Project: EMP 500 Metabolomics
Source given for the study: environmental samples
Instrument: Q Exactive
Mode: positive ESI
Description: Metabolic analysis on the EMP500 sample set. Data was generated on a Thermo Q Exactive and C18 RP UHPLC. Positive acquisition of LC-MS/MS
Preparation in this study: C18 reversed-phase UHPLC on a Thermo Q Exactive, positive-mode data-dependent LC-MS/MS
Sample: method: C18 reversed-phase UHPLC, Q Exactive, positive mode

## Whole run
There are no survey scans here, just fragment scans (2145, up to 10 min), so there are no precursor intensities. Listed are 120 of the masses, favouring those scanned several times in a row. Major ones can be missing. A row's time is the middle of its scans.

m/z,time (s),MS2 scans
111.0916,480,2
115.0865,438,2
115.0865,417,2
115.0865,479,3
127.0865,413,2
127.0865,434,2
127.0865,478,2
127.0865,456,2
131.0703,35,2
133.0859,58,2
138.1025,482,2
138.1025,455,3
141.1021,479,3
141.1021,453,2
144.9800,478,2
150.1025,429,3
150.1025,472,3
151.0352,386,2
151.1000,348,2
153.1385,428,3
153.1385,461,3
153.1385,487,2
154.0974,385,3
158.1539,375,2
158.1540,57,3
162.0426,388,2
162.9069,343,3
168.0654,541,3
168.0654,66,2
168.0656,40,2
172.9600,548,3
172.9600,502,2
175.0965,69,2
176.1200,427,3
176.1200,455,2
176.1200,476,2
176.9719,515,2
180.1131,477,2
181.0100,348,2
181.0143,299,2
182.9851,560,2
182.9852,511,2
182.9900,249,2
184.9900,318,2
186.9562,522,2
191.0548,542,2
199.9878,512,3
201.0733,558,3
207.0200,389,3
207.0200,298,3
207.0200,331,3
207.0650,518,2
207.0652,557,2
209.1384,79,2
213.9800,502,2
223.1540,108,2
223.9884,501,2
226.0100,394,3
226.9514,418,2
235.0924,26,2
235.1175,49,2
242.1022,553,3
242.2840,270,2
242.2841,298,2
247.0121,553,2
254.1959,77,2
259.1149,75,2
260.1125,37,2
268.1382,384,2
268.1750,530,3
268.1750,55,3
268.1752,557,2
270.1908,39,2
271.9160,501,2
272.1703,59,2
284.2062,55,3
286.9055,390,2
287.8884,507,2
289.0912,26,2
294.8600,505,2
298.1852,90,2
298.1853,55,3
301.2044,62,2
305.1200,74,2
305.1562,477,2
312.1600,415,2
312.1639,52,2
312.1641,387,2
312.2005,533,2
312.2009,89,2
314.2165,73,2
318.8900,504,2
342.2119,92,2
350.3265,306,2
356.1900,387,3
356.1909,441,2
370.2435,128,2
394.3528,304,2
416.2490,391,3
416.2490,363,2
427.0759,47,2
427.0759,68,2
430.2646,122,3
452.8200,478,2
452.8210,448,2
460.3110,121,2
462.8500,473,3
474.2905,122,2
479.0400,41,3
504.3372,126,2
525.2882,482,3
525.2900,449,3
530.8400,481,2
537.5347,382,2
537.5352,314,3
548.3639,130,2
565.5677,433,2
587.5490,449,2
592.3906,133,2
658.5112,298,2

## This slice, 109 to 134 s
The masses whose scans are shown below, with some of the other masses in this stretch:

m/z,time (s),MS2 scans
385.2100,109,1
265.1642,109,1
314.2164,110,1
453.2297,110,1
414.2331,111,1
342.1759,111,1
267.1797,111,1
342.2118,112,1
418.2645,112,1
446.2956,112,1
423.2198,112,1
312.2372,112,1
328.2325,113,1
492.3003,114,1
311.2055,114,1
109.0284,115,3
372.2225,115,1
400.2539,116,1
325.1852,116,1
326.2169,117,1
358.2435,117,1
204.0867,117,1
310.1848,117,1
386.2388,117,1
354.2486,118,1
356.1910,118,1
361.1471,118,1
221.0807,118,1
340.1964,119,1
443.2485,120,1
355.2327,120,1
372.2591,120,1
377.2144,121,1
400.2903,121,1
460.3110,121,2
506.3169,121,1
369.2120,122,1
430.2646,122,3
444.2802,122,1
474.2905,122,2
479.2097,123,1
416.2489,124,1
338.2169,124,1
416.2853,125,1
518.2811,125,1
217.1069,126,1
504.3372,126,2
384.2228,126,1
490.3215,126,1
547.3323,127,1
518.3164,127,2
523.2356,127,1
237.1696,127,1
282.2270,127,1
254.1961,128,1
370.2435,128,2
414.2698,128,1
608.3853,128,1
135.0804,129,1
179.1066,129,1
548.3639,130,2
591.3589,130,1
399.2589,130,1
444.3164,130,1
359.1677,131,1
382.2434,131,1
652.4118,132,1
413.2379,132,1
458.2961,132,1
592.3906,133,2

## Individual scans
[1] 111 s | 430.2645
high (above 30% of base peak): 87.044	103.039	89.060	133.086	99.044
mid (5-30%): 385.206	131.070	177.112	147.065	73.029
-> Tentatively CCOC(=O)COCCOCCOCCOCCOCCOCCOCCO (C18H36O10, [M+NH4]+). Class: Carboxylic acids and derivatives.
Peak formulas, by exact mass: 73.029 C3H5O2+; 87.044 C4H7O2+; 89.060 C4H9O2+; 99.044 C5H7O2+; 103.039 C4H7O3+; 131.070 C6H11O3+; 147.065 C6H11O4+; 177.112 C8H17O4+; 385.206 C16H33O10+
Chance of each structure for C18H36O10 [M+NH4]+: CCOC(=O)COCCOCCOCCOCCOCCOCCOCCO 66%; COC(=O)CCOCCOCCOCCOCCOCCOCCOCCO 5%; other 29%

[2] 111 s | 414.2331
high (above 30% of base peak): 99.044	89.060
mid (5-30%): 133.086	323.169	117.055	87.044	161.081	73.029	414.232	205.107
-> Ion C17H36NO10+, likely [M+NH4]+ of C17H32O10; structure open.
Peak formulas, by exact mass: 73.029 C3H5O2+; 87.044 C4H7O2+; 89.060 C4H9O2+; 99.044 C5H7O2+; 117.055 C5H9O3+; 161.081 C7H13O4+; 205.107 C9H17O5+; 323.169 C14H27O8+; 414.232 C17H36NO10+ (precursor)

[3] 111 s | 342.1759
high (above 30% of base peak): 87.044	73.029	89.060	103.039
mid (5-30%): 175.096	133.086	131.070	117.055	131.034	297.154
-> Best ion formula, uncertain: C13H28NO9+.
Peak formulas, by exact mass: 73.029 C3H5O2+; 87.044 C4H7O2+; 89.060 C4H9O2+; 103.039 C4H7O3+; 117.055 C5H9O3+; 131.034 C5H7O4+; 131.070 C6H11O3+; 175.096 C8H15O4+; 297.154 C12H25O8+

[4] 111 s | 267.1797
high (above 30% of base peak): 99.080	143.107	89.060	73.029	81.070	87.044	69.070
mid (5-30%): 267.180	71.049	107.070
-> Ion formula C12H27O6+; adduct and structure open. Class: Organooxygen compounds.
Peak formulas, by exact mass: 69.070 C5H9+; 71.049 C4H7O+; 73.029 C3H5O2+; 81.070 C6H9+; 87.044 C4H7O2+; 89.060 C4H9O2+; 99.080 C6H11O+; 107.070 C4H11O3+; 143.107 C8H15O2+; 267.180 C12H27O6+ (precursor)

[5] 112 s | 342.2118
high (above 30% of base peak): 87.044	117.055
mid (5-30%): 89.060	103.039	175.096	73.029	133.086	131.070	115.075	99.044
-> Ion C14H32NO8+, likely [M+NH4]+ of C14H28O8; structure open.
Peak formulas, by exact mass: 73.029 C3H5O2+; 87.044 C4H7O2+; 89.060 C4H9O2+; 99.044 C5H7O2+; 103.039 C4H7O3+; 115.075 C6H11O2+; 117.055 C5H9O3+; 131.070 C6H11O3+; 175.096 C8H15O4+
Chance of each structure for C14H28O8 [M+NH4]+: formylmethyl hexaethylene glycol, O=CCOCCOCCOCCOCCOCCOCCO 19%; O=C(O)CCCOCCOCCOCCOCCOCCO (in silico) 4%; 1,4,7,10,13,16-hexaoxacycloicosane-18,19-diol, OC1COCCOCCOCCOCCOCCOCC1O 4%; other 73%

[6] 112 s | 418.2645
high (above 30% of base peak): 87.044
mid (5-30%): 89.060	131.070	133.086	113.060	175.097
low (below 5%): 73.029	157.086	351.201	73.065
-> Tentatively COC(O)COCCOCCOCCOCCOCCOCCOCCO or a related isomer (C17H36O10, [M+NH4]+).
Peak formulas, by exact mass: 73.029 C3H5O2+; 87.044 C4H7O2+; 89.060 C4H9O2+; 113.060 C6H9O2+; 131.070 C6H11O3+; 157.086 C8H13O3+; 175.097 C8H15O4+; 351.201 C16H31O8+
Chance of each structure for C17H36O10 [M+NH4]+: COC(O)COCCOCCOCCOCCOCCOCCOCCO 17%; other 83%

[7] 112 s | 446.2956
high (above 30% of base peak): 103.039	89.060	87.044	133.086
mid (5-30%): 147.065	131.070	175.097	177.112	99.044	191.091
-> Ion C19H44NO10+, likely [M+NH4]+ of C19H40O10; structure open. Class: Organooxygen compounds.
Peak formulas, by exact mass: 87.044 C4H7O2+; 89.060 C4H9O2+; 99.044 C5H7O2+; 103.039 C4H7O3+; 131.070 C6H11O3+; 147.065 C6H11O4+; 175.097 C8H15O4+; 177.112 C8H17O4+; 191.091 C8H15O5+
Chance of each structure for C19H40O10 [M+NH4]+: nonaethylene glycol monomethyl ether, COCCOCCOCCOCCOCCOCCOCCOCCOCCO 46%; other 54%

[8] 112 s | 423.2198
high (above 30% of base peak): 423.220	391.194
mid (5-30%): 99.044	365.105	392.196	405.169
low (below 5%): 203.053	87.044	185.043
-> Appears at about the same time as scan 6, and the two masses fit one molecule, C17H36O10, as [M+NH4]+ there and [M+Na]+ here. So this ion is probably C17H36NaO10+.
Peak formulas, by exact mass: 99.044 C5H7O2+; 203.053 C6H12NaO6+; 391.194 C16H32NaO9+; 423.220 C17H36NaO10+ (precursor)

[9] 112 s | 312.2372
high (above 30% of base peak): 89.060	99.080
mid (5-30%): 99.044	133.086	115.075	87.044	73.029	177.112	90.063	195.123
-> Low-mass fragments fit 99.080 C6H11O+, 99.044 C5H7O2+, 89.060 C4H9O2+, 87.044 C4H7O2+, 73.029 C3H5O2+. Often a marker: 89.060 (polyethylene glycol unit); isomers are possible.

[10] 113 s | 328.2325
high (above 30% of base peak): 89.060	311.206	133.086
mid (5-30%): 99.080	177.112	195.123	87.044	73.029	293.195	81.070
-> Ion C14H34NO7+, likely [M+NH4]+ of C14H30O7; structure open.
Peak formulas, by exact mass: 73.029 C3H5O2+; 81.070 C6H9+; 87.044 C4H7O2+; 89.060 C4H9O2+; 99.080 C6H11O+; 177.112 C8H17O4+; 195.123 C8H19O5+; 293.195 C14H29O6+; 311.206 C14H31O7+

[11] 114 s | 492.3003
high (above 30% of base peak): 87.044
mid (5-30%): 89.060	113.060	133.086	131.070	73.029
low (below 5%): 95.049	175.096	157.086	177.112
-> Tentatively OCCOCCOCCOCCOCCOOCCOCCOCCOCCOCCO or a related isomer (C20H42O12, [M+NH4]+). Class: Organooxygen compounds.
Peak formulas, by exact mass: 73.029 C3H5O2+; 87.044 C4H7O2+; 89.060 C4H9O2+; 95.049 C6H7O+; 113.060 C6H9O2+; 131.070 C6H11O3+; 157.086 C8H13O3+; 175.096 C8H15O4+
Chance of each structure for C20H42O12 [M+NH4]+: OCCOCCOCCOCCOCCOOCCOCCOCCOCCOCCO 20%; other 80%

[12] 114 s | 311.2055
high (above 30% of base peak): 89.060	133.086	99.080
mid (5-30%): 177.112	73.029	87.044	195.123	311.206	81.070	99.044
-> Elutes with scan 10, and together they fit one molecule, C14H30O7, as [M+NH4]+ there and [M+H]+ here. That would make the ion C14H31O7+.
Peak formulas, by exact mass: 73.029 C3H5O2+; 81.070 C6H9+; 87.044 C4H7O2+; 89.060 C4H9O2+; 99.044 C5H7O2+; 99.080 C6H11O+; 177.112 C8H17O4+; 195.123 C8H19O5+; 311.206 C14H31O7+ (precursor)
Chance of each structure for C14H30O7 [M+H]+: CCC(CO)(CO)COCCOCCOCCOCCO 49%; other 51%

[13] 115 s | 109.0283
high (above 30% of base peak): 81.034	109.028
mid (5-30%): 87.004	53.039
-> Ion formula C6H5O2+; adduct and structure open.
Peak formulas, by exact mass: 53.039 C4H5+; 81.034 C5H5O+; 109.028 C6H5O2+ (precursor)
Chance of each structure: 1,4-benzoquinone, O=C1C=CC(=O)C=C1 as [M+H]+ 27%; 5-Hydroxymethyl-2-furancarboxaldehyde, O=Cc1ccc(CO)o1 as [M+H-H2O]+ 10%; 1,2-Benzoquinone, O=C1C=CC=CC1=O as [M+H]+ 6%; other 57%

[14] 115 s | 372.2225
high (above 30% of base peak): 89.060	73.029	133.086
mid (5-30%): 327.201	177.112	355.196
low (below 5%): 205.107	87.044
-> Ion C15H34NO9+, likely [M+NH4]+ of C15H30O9; structure open. Class: Carboxylic acids and derivatives.
Peak formulas, by exact mass: 73.029 C3H5O2+; 89.060 C4H9O2+; 177.112 C8H17O4+; 327.201 C14H31O8+; 355.196 C15H31O9+
Chance of each structure for C15H30O9 [M+NH4]+: O=COCCOCCOCCOCCOCCOCCOCCO (in silico) 22%; O=C(O)CCOCCOCCOCCOCCOCCOCCO 5%; other 73%

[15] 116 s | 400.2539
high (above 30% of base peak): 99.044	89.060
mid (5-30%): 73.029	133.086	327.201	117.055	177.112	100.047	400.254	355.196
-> Tentatively CCOC(=O)CCOCCOCCOCCOCCOCCOCCO (C17H34O9, [M+NH4]+).
Peak formulas, by exact mass: 73.029 C3H5O2+; 89.060 C4H9O2+; 99.044 C5H7O2+; 117.055 C5H9O3+; 177.112 C8H17O4+; 327.201 C14H31O8+; 355.196 C15H31O9+; 400.254 C17H38NO9+ (precursor)
Chance of each structure for C17H34O9 [M+NH4]+: CCOC(=O)CCOCCOCCOCCOCCOCCOCCO 55%; other 45%

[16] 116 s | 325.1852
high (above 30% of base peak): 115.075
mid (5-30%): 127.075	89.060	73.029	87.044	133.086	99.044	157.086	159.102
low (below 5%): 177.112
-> Appears at about the same time as scan 5, and the two masses fit one molecule, C14H28O8, as [M+NH4]+ there and [M+H]+ here. That would make the ion C14H29O8+.
Peak formulas, by exact mass: 73.029 C3H5O2+; 87.044 C4H7O2+; 89.060 C4H9O2+; 99.044 C5H7O2+; 115.075 C6H11O2+; 127.075 C7H11O2+; 157.086 C8H13O3+; 159.102 C8H15O3+
Chance of each structure for C14H28O8 [M+H]+: formylmethyl hexaethylene glycol, O=CCOCCOCCOCCOCCOCCOCCO 19%; 1,4,7,10,13,16-hexaoxacycloicosane-18,19-diol, OC1COCCOCCOCCOCCOCCOCC1O 6%; OCC1OCCOCCOCCOCCOCCOC1CO 5%; 1,4,7,11,14,17-hexaoxacycloicosane-9,19-diol, OC1COCCOCCOCC(O)COCCOCCOC1 3%; OC1COCCOCCOCCOCCOCCOCCO1 (in silico) 3%; other 64%

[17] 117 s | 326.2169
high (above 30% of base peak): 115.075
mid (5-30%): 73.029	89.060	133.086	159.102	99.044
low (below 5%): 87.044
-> Ion C14H32NO7+, likely [M+NH4]+ of C14H28O7; structure open.
Peak formulas, by exact mass: 73.029 C3H5O2+; 87.044 C4H7O2+; 89.060 C4H9O2+; 99.044 C5H7O2+; 115.075 C6H11O2+; 159.102 C8H15O3+
Chance of each structure for C14H28O7 [M+NH4]+: CC(=O)CCOCCOCCOCCOCCOCCO 41%; C=COCCOCCOCCOCCOCCOCCO 26%; CCCC(=O)OCCOCCOCCOCCOCCO 3%; other 30%

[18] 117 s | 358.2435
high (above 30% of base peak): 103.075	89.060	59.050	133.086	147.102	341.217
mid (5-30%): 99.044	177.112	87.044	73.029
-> Likely COCCOCCOCCOCCOCCOCCOCCO (C15H32O8, [M+NH4]+). Class: Organooxygen compounds.
Peak formulas, by exact mass: 59.050 C3H7O+; 73.029 C3H5O2+; 87.044 C4H7O2+; 89.060 C4H9O2+; 99.044 C5H7O2+; 103.075 C5H11O2+ (*CCOCCOC); 147.102 C7H15O3+ (*CCOCCOCCOC); 177.112 C8H17O4+; 341.217 C15H33O8+
Chance of each structure for C15H32O8 [M+NH4]+: COCCOCCOCCOCCOCCOCCOCCO 78%; other 22%

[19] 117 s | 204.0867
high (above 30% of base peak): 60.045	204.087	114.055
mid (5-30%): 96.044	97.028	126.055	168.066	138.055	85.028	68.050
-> Level 3: related to the [M+H-H2O]+ ion of Glucosamine, NC1C(O)OC(CO)C(O)C1O, with +C2H2O (+42.0106 Da). That gives C8H14NO5+. Treat the relationship as a lead only.
Peak formulas, by exact mass: 60.045 C2H6NO+; 68.050 C4H6N+; 85.028 C4H5O2+; 96.044 C5H6NO+; 97.028 C5H5O2+; 114.055 C5H8NO2+; 126.055 C6H8NO2+; 138.055 C7H8NO2+; 168.066 C8H10NO3+; 204.087 C8H14NO5+ (precursor)

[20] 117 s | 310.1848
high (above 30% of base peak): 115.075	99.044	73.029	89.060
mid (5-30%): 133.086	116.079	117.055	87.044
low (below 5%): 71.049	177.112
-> Best ion formula, uncertain: C13H28NO7+. This scan alone may not settle the call.
Peak formulas, by exact mass: 71.049 C4H7O+; 73.029 C3H5O2+; 87.044 C4H7O2+; 89.060 C4H9O2+; 99.044 C5H7O2+; 115.075 C6H11O2+; 117.055 C5H9O3+

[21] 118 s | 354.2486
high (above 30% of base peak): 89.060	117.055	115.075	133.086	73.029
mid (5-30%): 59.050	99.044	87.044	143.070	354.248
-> Ion C16H36NO7+, likely [M+NH4]+ of C16H32O7; structure open.
Peak formulas, by exact mass: 59.050 C3H7O+; 73.029 C3H5O2+; 87.044 C4H7O2+; 89.060 C4H9O2+; 99.044 C5H7O2+; 115.075 C6H11O2+; 117.055 C5H9O3+; 143.070 C7H11O3+; 354.248 C16H36NO7+ (precursor)

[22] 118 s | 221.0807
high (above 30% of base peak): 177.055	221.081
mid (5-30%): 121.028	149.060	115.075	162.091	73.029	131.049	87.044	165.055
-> Ion formula C12H13O4+; adduct and structure open.
Peak formulas, by exact mass: 73.029 C3H5O2+; 87.044 C4H7O2+; 121.028 C7H5O2+; 131.049 C9H7O+; 149.060 C9H9O2+; 165.055 C9H9O3+; 177.055 C10H9O3+; 221.081 C12H13O4+ (precursor)

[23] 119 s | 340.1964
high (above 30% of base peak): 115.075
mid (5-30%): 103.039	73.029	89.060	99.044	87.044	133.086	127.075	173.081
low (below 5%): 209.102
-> Ion C14H30NO8+, likely [M+NH4]+ of C14H26O8; structure open.
Peak formulas, by exact mass: 73.029 C3H5O2+; 87.044 C4H7O2+; 89.060 C4H9O2+; 99.044 C5H7O2+; 103.039 C4H7O3+; 115.075 C6H11O2+; 127.075 C7H11O2+; 173.081 C8H13O4+; 209.102 C8H17O6+
Chance of each structure for C14H26O8 [M+NH4]+: C=COCCOCCOCCOCCOCCOCC(=O)O 7%; 1,4,7,10,13,16,19-heptaoxacyclohenicosan-2-one, O=C1COCCOCCOCCOCCOCCOCCO1 3%; other 90%

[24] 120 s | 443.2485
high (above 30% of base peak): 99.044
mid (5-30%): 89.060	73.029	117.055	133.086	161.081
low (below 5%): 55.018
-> Ion C19H39O11+, likely [M+H]+ of C19H38O11; structure open.
Peak formulas, by exact mass: 73.029 C3H5O2+; 89.060 C4H9O2+; 99.044 C5H7O2+; 117.055 C5H9O3+; 161.081 C7H13O4+

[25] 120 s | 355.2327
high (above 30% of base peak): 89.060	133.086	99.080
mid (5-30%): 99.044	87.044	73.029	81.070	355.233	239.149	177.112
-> Ion C16H35O8+, likely [M+H]+ of C16H34O8; structure open.
Peak formulas, by exact mass: 73.029 C3H5O2+; 81.070 C6H9+; 87.044 C4H7O2+; 89.060 C4H9O2+; 99.044 C5H7O2+; 99.080 C6H11O+; 177.112 C8H17O4+; 239.149 C10H23O6+; 355.233 C16H35O8+ (precursor)

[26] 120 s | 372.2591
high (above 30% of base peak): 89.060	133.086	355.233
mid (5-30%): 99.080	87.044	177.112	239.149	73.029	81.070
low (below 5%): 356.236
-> Appears at about the same time as scan 25, and the two masses fit one molecule, C16H34O8, as [M+H]+ there and [M+NH4]+ here. That would make the ion C16H38NO8+.
Peak formulas, by exact mass: 73.029 C3H5O2+; 81.070 C6H9+; 87.044 C4H7O2+; 89.060 C4H9O2+; 99.080 C6H11O+; 177.112 C8H17O4+; 239.149 C10H23O6+; 355.233 C16H35O8+

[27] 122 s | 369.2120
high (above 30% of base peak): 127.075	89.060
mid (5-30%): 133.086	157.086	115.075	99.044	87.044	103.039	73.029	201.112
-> Ion C16H33O9+, likely [M+H]+ of C16H32O9; structure open.
Peak formulas, by exact mass: 73.029 C3H5O2+; 87.044 C4H7O2+; 89.060 C4H9O2+; 99.044 C5H7O2+; 103.039 C4H7O3+; 115.075 C6H11O2+; 127.075 C7H11O2+; 157.086 C8H13O3+; 201.112 C10H17O4+

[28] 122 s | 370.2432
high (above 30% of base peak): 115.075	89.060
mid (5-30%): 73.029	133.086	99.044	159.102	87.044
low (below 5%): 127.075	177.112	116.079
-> Ion C16H36NO8+, likely [M+NH4]+ of C16H32O8; structure open.
Peak formulas, by exact mass: 73.029 C3H5O2+; 87.044 C4H7O2+; 89.060 C4H9O2+; 99.044 C5H7O2+; 115.075 C6H11O2+; 127.075 C7H11O2+; 159.102 C8H15O3+; 177.112 C8H17O4+

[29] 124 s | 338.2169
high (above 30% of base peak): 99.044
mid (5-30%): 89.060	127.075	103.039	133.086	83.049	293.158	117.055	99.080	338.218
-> Ion C15H32NO7+, likely [M+NH4]+ of C15H28O7; structure open.
Peak formulas, by exact mass: 83.049 C5H7O+; 89.060 C4H9O2+; 99.044 C5H7O2+; 99.080 C6H11O+; 103.039 C4H7O3+; 117.055 C5H9O3+; 127.075 C7H11O2+; 293.158 C13H25O7+; 338.218 C15H32NO7+ (precursor)
Chance of each structure for C15H28O7 [M+NH4]+: C#CCOCCOCCOCCOCCOCCOCCO 26%; 1,4,7,10,13,16-hexaoxacyclohenicosan-17-one, O=C1CCCCOCCOCCOCCOCCOCCO1 4%; other 70%

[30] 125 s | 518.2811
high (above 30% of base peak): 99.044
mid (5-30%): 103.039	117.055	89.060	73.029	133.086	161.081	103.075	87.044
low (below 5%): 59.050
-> Ion C21H44NO13+, likely [M+NH4]+ of C21H40O13; structure open. Class: Carboxylic acids and derivatives.
Peak formulas, by exact mass: 59.050 C3H7O+; 73.029 C3H5O2+; 87.044 C4H7O2+; 89.060 C4H9O2+; 99.044 C5H7O2+; 103.039 C4H7O3+; 103.075 C5H11O2+; 117.055 C5H9O3+; 161.081 C7H13O4+

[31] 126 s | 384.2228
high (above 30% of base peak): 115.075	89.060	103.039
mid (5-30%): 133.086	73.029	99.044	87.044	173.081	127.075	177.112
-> Ion C16H34NO9+, likely [M+NH4]+ of C16H30O9; structure open.
Peak formulas, by exact mass: 73.029 C3H5O2+; 87.044 C4H7O2+; 89.060 C4H9O2+; 99.044 C5H7O2+; 103.039 C4H7O3+; 115.075 C6H11O2+; 127.075 C7H11O2+; 173.081 C8H13O4+; 177.112 C8H17O4+

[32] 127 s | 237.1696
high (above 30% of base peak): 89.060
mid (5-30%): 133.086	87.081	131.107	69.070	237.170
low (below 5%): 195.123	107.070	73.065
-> Ion formula C11H25O5+; adduct and structure open. Class: Organooxygen compounds.
Peak formulas, by exact mass: 69.070 C5H9+; 87.081 C5H11O+; 89.060 C4H9O2+; 131.107 C7H15O2+; 195.123 C8H19O5+; 237.170 C11H25O5+ (precursor)

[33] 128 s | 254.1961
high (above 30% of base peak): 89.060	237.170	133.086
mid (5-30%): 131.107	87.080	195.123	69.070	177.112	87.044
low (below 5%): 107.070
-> Likely 2-[2-[2-(2-propoxyethoxy)ethoxy]ethoxy]ethanol, CCCOCCOCCOCCOCCO (C11H24O5, [M+NH4]+). Class: Organooxygen compounds.
Peak formulas, by exact mass: 69.070 C5H9+; 87.044 C4H7O2+; 87.080 C5H11O+ (*CCOCCC); 89.060 C4H9O2+ (*CCOCCO); 131.107 C7H15O2+ (*CCOCCOCCC); 177.112 C8H17O4+ (*CCOCCOCCOCCO); 195.123 C8H19O5+ (*OCCOCCOCCOCCO); 237.170 C11H25O5+
Chance of each structure for C11H24O5 [M+NH4]+: 2-[2-[2-(2-propoxyethoxy)ethoxy]ethoxy]ethanol, CCCOCCOCCOCCOCCO 74%; other 26%

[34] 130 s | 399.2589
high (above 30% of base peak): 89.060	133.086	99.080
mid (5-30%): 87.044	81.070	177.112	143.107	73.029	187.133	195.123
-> Ion C18H39O9+, likely [M+H]+ of C18H38O9; structure open. Class: Organooxygen compounds.
Peak formulas, by exact mass: 73.029 C3H5O2+; 81.070 C6H9+; 87.044 C4H7O2+; 89.060 C4H9O2+; 99.080 C6H11O+; 143.107 C8H15O2+; 177.112 C8H17O4+; 187.133 C10H19O3+; 195.123 C8H19O5+
Chance of each structure for C18H38O9 [M+H]+: CCC(CO)(COCCOCCOCCO)COCCOCCOCCO (in silico) 8%; CCC(COCCOCCO)(COCCOCCO)COCCOCCO 5%; other 87%

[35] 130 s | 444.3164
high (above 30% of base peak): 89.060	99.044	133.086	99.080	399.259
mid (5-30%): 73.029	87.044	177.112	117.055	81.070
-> Ion C20H46NO9+, likely [M+NH4]+ of C20H42O9; structure open. Class: Organooxygen compounds.
Peak formulas, by exact mass: 73.029 C3H5O2+; 81.070 C6H9+; 87.044 C4H7O2+; 89.060 C4H9O2+; 99.044 C5H7O2+; 99.080 C6H11O+; 117.055 C5H9O3+; 177.112 C8H17O4+; 399.259 C18H39O9+

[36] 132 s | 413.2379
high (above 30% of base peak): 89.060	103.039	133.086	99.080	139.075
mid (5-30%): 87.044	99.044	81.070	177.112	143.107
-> Ion formula C18H37O10+; adduct and structure open. Class: Carboxylic acids and derivatives.
Peak formulas, by exact mass: 81.070 C6H9+; 87.044 C4H7O2+; 89.060 C4H9O2+; 99.044 C5H7O2+; 99.080 C6H11O+; 103.039 C4H7O3+; 139.075 C8H11O2+; 143.107 C8H15O2+; 177.112 C8H17O4+

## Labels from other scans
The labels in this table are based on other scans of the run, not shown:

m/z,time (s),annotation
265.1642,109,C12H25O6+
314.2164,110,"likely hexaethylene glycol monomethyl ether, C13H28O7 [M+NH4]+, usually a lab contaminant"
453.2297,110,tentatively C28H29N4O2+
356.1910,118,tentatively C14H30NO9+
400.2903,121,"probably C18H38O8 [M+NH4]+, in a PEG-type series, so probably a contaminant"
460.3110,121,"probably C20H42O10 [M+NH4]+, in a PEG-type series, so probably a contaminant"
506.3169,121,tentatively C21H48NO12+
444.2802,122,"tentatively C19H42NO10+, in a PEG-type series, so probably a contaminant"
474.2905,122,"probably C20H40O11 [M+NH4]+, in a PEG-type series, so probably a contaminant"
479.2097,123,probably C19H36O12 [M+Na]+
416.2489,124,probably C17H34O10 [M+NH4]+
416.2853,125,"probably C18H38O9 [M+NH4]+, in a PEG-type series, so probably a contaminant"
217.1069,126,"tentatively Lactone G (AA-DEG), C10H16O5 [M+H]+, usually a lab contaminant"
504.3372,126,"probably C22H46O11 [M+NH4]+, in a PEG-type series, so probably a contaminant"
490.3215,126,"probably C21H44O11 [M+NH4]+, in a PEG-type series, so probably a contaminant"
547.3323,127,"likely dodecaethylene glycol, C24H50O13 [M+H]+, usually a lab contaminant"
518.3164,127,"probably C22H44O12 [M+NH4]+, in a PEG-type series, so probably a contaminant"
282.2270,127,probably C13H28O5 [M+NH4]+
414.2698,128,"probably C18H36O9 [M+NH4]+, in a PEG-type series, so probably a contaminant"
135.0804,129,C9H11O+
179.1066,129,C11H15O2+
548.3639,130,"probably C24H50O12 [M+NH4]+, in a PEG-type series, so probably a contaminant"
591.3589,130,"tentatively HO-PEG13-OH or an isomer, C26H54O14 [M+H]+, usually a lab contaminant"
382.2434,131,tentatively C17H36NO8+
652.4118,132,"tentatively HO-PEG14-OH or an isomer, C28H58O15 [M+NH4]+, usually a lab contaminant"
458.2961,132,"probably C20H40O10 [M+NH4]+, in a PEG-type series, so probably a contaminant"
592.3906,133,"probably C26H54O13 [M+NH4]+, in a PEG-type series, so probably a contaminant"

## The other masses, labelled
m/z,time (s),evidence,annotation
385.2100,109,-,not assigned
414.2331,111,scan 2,probably C17H32O10 [M+NH4]+
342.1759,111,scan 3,tentatively C13H28NO9+
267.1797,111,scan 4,"C12H27O6+, in a PEG-type series, so probably a contaminant"
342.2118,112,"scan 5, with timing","probably [M+NH4]+ of the molecule that gives 325.1852 (C14H28O8), in a PEG-type series, so probably a contaminant"
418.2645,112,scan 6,"tentatively COC(O)COCCOCCOCCOCCOCCOCCOCCO or an isomer, C17H36O10 [M+NH4]+, usually a lab contaminant"
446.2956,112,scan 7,"probably C19H40O10 [M+NH4]+, in a PEG-type series, so probably a contaminant"
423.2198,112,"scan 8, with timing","probably [M+Na]+ of the molecule that gives 418.2645 (tentatively COC(O)COCCOCCOCCOCCOCCOCCOCCO or an isomer), usually a lab contaminant"
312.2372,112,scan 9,not assigned
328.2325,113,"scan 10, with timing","probably [M+NH4]+ of the molecule that gives 311.2055 (C14H30O7), in a PEG-type series, so probably a contaminant"
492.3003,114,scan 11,"tentatively OCCOCCOCCOCCOCCOOCCOCCOCCOCCOCCO or an isomer, C20H42O12 [M+NH4]+, usually a lab contaminant"
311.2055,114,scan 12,"probably C14H30O7 [M+H]+, in a PEG-type series, so probably a contaminant"
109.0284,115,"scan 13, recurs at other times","C6H5O2+ (perhaps background, or a peak's tail)"
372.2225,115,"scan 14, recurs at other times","probably C15H30O9 [M+NH4]+ (perhaps background, or a peak's tail)"
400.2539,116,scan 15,"tentatively CCOC(=O)CCOCCOCCOCCOCCOCCOCCO, C17H34O9 [M+NH4]+, usually a lab contaminant"
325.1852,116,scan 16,"probably C14H28O8 [M+H]+, in a PEG-type series, so probably a contaminant"
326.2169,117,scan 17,"probably C14H28O7 [M+NH4]+, in a PEG-type series, so probably a contaminant"
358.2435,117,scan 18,"likely COCCOCCOCCOCCOCCOCCOCCO, C15H32O8 [M+NH4]+, usually a lab contaminant"
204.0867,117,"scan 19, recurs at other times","C8H14NO5+ (perhaps background, or a peak's tail)"
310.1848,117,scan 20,tentatively C13H28NO7+
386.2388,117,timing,"probably [M+NH4]+ of the molecule that gives 369.2120 (C16H32O9), in a PEG-type series, so probably a contaminant"
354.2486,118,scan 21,probably C16H32O7 [M+NH4]+
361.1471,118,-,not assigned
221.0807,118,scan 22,C12H13O4+
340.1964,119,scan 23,"probably C14H26O8 [M+NH4]+, in a PEG-type series, so probably a contaminant"
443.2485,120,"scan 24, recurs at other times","probably C19H38O11 [M+H]+ (perhaps background, or a peak's tail)"
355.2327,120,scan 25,"probably C16H34O8 [M+H]+, in a PEG-type series, so probably a contaminant"
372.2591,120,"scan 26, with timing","probably [M+NH4]+ of the molecule that gives 355.2327 (C16H34O8), in a PEG-type series, so probably a contaminant"
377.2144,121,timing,"probably [M+Na]+ of the molecule that gives 355.2327 (C16H34O8), in a PEG-type series, so probably a contaminant"
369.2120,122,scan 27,"probably C16H32O9 [M+H]+, in a PEG-type series, so probably a contaminant"
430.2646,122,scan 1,"tentatively CCOC(=O)COCCOCCOCCOCCOCCOCCOCCO, C18H36O10 [M+NH4]+, usually a lab contaminant"
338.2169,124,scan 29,probably C15H28O7 [M+NH4]+
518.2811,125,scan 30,probably C21H40O13 [M+NH4]+
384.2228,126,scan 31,"probably C16H30O9 [M+NH4]+, in a PEG-type series, so probably a contaminant"
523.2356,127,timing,probably [M+Na]+ of the molecule that gives 518.2811 (C21H40O13)
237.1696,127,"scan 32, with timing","probably [M+H]+ of the molecule that gives 254.1961 (C11H24O5), usually a lab contaminant"
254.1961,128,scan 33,"likely 2-[2-[2-(2-propoxyethoxy)ethoxy]ethoxy]ethanol, C11H24O5 [M+NH4]+, usually a lab contaminant"
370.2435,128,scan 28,"probably C16H32O8 [M+NH4]+, in a PEG-type series, so probably a contaminant"
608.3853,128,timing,"probably [M+NH4]+ of the molecule that gives 591.3589 (tentatively HO-PEG13-OH or an isomer), usually a lab contaminant"
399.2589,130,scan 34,"probably C18H38O9 [M+H]+, in a PEG-type series, so probably a contaminant"
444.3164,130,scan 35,"probably C20H42O9 [M+NH4]+, in a PEG-type series, so probably a contaminant"
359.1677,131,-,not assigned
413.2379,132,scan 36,"C18H37O10+, in a PEG-type series, so probably a contaminant"

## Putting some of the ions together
- At 112 s, 2 masses probably come from one molecule, tentatively COC(O)COCCOCCOCCOCCOCCOCCOCCO or an isomer (C17H36O10), usually a lab contaminant: 418.2645 [M+NH4]+ and 423.2198 [M+Na]+.
- At 114 s, 2 masses probably come from one molecule, C14H30O7, in a PEG-type series, so probably a contaminant: 311.2055 [M+H]+ and 328.2325 [M+NH4]+.
- At 116 s, 2 masses probably come from one molecule, C14H28O8, in a PEG-type series, so probably a contaminant: 325.1852 [M+H]+ and 342.2118 [M+NH4]+.
- At 120 s, 3 masses probably come from one molecule, C16H34O8, in a PEG-type series, so probably a contaminant: 355.2327 [M+H]+, 377.2144 [M+Na]+ and 372.2591 [M+NH4]+.
- At 122 s, 2 masses probably come from one molecule, C16H32O9, in a PEG-type series, so probably a contaminant: 369.2120 [M+H]+ and 386.2388 [M+NH4]+.
- At 125 s, 2 masses probably come from one molecule, C21H40O13: 518.2811 [M+NH4]+ and 523.2356 [M+Na]+.
- At 128 s, 2 masses probably come from one molecule, likely 2-[2-[2-(2-propoxyethoxy)ethoxy]ethoxy]ethanol (C11H24O5), usually a lab contaminant: 254.1961 [M+NH4]+ and 237.1696 [M+H]+.
- At 130 s, 2 masses probably come from one molecule, tentatively HO-PEG13-OH or an isomer (C26H54O14), usually a lab contaminant: 591.3589 [M+H]+ and 608.3853 [M+NH4]+.